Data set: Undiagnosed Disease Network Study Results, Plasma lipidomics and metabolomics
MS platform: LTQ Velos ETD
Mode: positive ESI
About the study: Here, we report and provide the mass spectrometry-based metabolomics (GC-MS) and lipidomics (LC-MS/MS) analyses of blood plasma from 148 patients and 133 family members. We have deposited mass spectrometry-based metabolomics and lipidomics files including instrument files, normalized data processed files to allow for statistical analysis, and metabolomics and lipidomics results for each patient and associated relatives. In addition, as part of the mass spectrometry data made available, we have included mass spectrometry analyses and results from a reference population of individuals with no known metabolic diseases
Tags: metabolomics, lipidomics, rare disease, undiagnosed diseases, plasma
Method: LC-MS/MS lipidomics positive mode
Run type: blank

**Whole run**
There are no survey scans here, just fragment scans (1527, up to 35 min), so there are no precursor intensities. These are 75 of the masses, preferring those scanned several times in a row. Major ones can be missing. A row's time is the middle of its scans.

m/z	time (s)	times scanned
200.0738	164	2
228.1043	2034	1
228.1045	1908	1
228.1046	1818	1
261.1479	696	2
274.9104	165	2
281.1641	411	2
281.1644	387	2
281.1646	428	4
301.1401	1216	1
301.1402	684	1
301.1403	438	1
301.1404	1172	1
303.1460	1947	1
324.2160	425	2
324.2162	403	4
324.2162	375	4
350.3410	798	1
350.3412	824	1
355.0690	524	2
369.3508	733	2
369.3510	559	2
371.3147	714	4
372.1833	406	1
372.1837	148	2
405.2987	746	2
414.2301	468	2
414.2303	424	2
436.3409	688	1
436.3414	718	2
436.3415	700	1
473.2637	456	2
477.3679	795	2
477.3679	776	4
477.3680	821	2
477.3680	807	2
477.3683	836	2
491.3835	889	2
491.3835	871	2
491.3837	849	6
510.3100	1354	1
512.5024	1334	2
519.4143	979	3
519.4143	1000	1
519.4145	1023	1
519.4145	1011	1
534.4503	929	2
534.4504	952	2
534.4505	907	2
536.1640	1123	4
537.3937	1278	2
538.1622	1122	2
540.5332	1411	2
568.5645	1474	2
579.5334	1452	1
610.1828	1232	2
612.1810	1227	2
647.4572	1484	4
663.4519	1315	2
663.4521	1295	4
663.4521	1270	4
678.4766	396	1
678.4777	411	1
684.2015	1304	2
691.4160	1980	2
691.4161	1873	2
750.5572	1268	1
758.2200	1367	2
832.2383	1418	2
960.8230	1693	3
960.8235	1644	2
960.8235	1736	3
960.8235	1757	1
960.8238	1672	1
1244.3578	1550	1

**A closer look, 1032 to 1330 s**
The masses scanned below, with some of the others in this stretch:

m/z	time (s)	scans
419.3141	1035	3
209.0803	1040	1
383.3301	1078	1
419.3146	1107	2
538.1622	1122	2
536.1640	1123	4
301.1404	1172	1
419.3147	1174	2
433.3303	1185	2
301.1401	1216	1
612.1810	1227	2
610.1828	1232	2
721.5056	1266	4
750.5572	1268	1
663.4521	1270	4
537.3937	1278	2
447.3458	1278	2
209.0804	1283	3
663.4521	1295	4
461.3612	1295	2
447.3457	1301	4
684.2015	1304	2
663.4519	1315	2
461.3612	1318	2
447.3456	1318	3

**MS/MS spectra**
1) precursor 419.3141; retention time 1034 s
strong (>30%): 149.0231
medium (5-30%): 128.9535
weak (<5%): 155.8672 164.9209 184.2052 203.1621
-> The ion is C26H43O4+. Estimated probability 0.95. Likely class: Benzene and substituted derivatives.
Peak formulas, by exact mass:
149.0231 C8H5O3+
Chance of each structure for C26H42O4 [M+H]+:
Diisononyl phthalate, CC(C)CCCCCCOC(=O)c1ccccc1C(=O)OCCCCCCC(C)C, p=13%
Octyl decyl phthalate, CCCCCCCCCCOC(=O)c1ccccc1C(=O)OCCCCCCCC, p=4%
none of these, p=83%

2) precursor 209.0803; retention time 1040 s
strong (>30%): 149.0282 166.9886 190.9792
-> Tentative composition C11H13O4+. Some main peaks are unassigned, so the spectrum may be mixed.

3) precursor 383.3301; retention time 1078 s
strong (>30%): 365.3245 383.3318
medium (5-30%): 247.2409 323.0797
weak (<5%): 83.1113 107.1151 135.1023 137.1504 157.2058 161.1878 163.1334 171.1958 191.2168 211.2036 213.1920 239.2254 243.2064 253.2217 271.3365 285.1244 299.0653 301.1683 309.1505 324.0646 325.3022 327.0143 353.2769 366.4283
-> Tentative composition C27H43O+.

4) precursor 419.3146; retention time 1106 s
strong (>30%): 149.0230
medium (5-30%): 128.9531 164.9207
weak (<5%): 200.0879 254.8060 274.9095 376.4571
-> The ion is C26H43O4+. Estimated probability 0.95.
Peak formulas, by exact mass:
149.0230 C8H5O3+
Chance of each structure for C26H42O4 [M+H]+:
Diisononyl phthalate, CC(C)CCCCCCOC(=O)c1ccccc1C(=O)OCCCCCCC(C)C, p=13%
Octyl decyl phthalate, CCCCCCCCCCOC(=O)c1ccccc1C(=O)OCCCCCCCC, p=4%
none of these, p=83%

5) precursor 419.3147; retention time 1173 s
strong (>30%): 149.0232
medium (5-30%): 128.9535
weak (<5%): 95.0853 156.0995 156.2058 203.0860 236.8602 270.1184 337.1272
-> The ion is C26H43O4+. Estimated probability 0.98. Likely class: Benzene and substituted derivatives.
Peak formulas, by exact mass:
149.0232 C8H5O3+
Chance of each structure for C26H42O4 [M+H]+:
Diisononyl phthalate, CC(C)CCCCCCOC(=O)c1ccccc1C(=O)OCCCCCCC(C)C, p=13%
Octyl decyl phthalate, CCCCCCCCCCOC(=O)c1ccccc1C(=O)OCCCCCCCC, p=4%
Di(2-nonyl) phthalate, CCCCCCCC(C)OC(=O)c1ccccc1C(=O)OC(C)CCCCCCC, p=3%
none of these, p=80%

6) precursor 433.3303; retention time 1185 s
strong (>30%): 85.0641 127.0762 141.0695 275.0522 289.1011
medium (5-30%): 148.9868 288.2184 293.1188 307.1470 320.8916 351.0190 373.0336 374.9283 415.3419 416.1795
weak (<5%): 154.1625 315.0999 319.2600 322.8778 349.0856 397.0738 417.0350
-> Small ions: 141.0695 C11H9+, 127.0762 C7H11O2+.

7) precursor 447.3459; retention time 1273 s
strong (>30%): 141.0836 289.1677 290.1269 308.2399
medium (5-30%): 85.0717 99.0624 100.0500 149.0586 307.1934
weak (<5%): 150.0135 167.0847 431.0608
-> Tentative composition C28H47O4+. Some main peaks are unassigned, so the spectrum may be mixed.

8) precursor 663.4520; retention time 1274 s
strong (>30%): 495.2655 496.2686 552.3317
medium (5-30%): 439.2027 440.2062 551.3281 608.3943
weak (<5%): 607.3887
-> Likely Tris(2,4-di-tert-butylphenyl)phosphate, CC(C)(C)c1ccc(OP(=O)(Oc2ccc(C(C)(C)C)cc2C(C)(C)C)Oc2ccc(C(C)(C)C)cc2C(C)(C)C)c(C(C)(C)C)c1 (C42H63O4P, [M+H]+).

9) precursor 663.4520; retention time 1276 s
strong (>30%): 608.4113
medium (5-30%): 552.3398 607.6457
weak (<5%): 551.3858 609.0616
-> Likely Tris(2,4-di-tert-butylphenyl)phosphate, CC(C)(C)c1ccc(OP(=O)(Oc2ccc(C(C)(C)C)cc2C(C)(C)C)Oc2ccc(C(C)(C)C)cc2C(C)(C)C)c(C(C)(C)C)c1 (C42H63O4P, [M+H]+). Estimated probability 0.78. Likely class: Organic phosphoric acids and derivatives. This scan alone may not settle the call.
Peak formulas, by exact mass:
552.3398 C34H49O4P+•
Chance of each structure for C42H63O4P [M+H]+:
Tris(2,4-di-tert-butylphenyl)phosphate, CC(C)(C)c1ccc(OP(=O)(Oc2ccc(C(C)(C)C)cc2C(C)(C)C)Oc2ccc(C(C)(C)C)cc2C(C)(C)C)c(C(C)(C)C)c1, p=78%
none of these, p=22%

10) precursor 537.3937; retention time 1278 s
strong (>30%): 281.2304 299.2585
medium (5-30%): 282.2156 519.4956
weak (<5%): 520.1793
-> Tentative composition C35H53O4+.

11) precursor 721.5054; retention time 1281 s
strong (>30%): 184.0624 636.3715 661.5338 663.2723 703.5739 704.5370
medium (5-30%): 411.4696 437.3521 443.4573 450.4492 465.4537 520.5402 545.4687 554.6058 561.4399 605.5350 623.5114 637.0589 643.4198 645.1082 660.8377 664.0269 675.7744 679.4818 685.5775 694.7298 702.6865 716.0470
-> Tentative composition C38H73O12+. This scan alone may not settle the call.

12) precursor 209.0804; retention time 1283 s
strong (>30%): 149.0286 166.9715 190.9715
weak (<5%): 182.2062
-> Ion C11H13O4+, likely [M+H]+ of C11H12O4; structure open. Some main peaks are unassigned, so the spectrum may be mixed.

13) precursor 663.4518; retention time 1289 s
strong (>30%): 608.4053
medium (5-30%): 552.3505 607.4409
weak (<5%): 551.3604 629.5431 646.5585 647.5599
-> The ion is C42H64O4P+. This scan alone may not settle the call. Some main peaks are unassigned, so the spectrum may be mixed.

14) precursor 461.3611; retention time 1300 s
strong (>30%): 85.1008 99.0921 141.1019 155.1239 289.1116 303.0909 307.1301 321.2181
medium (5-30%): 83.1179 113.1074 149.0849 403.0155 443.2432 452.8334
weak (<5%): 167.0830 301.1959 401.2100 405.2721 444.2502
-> Small ions: 113.1074 C6H13N2+, 99.0921 C5H11N2+, 85.1008 C6H13+.

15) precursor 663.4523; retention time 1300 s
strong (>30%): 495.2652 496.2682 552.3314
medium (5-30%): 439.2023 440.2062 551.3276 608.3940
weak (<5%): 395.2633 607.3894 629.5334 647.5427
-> Likely Tris(2,4-di-tert-butylphenyl)phosphate, CC(C)(C)c1ccc(OP(=O)(Oc2ccc(C(C)(C)C)cc2C(C)(C)C)Oc2ccc(C(C)(C)C)cc2C(C)(C)C)c(C(C)(C)C)c1 (C42H63O4P, [M+H]+).

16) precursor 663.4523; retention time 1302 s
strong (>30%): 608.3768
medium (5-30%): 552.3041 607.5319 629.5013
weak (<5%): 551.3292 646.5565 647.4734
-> The ion is C42H64O4P+. This scan alone may not settle the call. Some main peaks are unassigned, so the spectrum may be mixed.

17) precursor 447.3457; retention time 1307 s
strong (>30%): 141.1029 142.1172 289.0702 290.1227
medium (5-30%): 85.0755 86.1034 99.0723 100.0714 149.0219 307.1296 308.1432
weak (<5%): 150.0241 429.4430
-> Tentative composition C28H47O4+. This scan alone may not settle the call. Some main peaks are unassigned, so the spectrum may be mixed.

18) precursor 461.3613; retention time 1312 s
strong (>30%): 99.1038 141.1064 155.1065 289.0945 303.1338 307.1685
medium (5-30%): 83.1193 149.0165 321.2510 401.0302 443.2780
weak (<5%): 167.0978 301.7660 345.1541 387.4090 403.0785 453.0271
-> The ion is C29H49O4+. This scan alone may not settle the call. Some main peaks are unassigned, so the spectrum may be mixed.

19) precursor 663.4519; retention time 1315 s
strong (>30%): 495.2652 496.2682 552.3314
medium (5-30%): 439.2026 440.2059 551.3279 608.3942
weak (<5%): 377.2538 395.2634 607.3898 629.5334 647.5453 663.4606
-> Likely Tris(2,4-di-tert-butylphenyl)phosphate, CC(C)(C)c1ccc(OP(=O)(Oc2ccc(C(C)(C)C)cc2C(C)(C)C)Oc2ccc(C(C)(C)C)cc2C(C)(C)C)c(C(C)(C)C)c1 (C42H63O4P, [M+H]+).

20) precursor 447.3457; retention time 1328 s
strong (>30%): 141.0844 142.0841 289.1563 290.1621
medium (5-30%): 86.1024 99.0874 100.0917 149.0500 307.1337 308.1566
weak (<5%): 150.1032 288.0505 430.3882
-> Tentative composition C28H47O4+. This scan alone may not settle the call. Some main peaks are unassigned, so the spectrum may be mixed.

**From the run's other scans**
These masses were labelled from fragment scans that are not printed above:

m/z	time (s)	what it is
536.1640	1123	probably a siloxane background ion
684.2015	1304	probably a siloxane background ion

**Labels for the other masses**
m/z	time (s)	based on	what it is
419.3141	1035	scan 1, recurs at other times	C26H43O4+ (perhaps background, or a peak's tail)
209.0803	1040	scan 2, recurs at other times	tentatively C11H13O4+ (the spectrum may be mixed) (perhaps background, or a peak's tail)
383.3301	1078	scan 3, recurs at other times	tentatively C27H43O+ (perhaps background, or a peak's tail)
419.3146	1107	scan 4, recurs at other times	C26H43O4+ (perhaps background, or a peak's tail)
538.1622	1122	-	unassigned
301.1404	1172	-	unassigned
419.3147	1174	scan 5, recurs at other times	C26H43O4+ (perhaps background, or a peak's tail)
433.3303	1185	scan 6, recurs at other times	unassigned (perhaps background, or a peak's tail)
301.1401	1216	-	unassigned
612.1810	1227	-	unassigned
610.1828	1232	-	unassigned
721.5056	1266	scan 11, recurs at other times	tentatively C38H73O12+ (perhaps background, or a peak's tail)
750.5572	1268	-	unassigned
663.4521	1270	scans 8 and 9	likely Tris(2,4-di-tert-butylphenyl)phosphate, C42H63O4P [M+H]+, usually a lab contaminant
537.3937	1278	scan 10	tentatively C35H53O4+
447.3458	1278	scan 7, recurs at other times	tentatively C28H47O4+ (the spectrum may be mixed) (perhaps background, or a peak's tail)
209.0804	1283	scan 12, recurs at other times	probably C11H12O4 [M+H]+ (the spectrum may be mixed) (perhaps background, or a peak's tail)
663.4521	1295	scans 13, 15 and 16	likely Tris(2,4-di-tert-butylphenyl)phosphate, C42H63O4P [M+H]+, usually a lab contaminant
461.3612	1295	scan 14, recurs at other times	unassigned (perhaps background, or a peak's tail)
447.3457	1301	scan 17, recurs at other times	tentatively C28H47O4+ (the spectrum may be mixed) (perhaps background, or a peak's tail)
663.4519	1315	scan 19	likely Tris(2,4-di-tert-butylphenyl)phosphate, C42H63O4P [M+H]+, usually a lab contaminant
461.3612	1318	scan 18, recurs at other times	probably C29H49O4+ (the spectrum may be mixed) (perhaps background, or a peak's tail)
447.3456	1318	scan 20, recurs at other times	tentatively C28H47O4+ (the spectrum may be mixed) (perhaps background, or a peak's tail)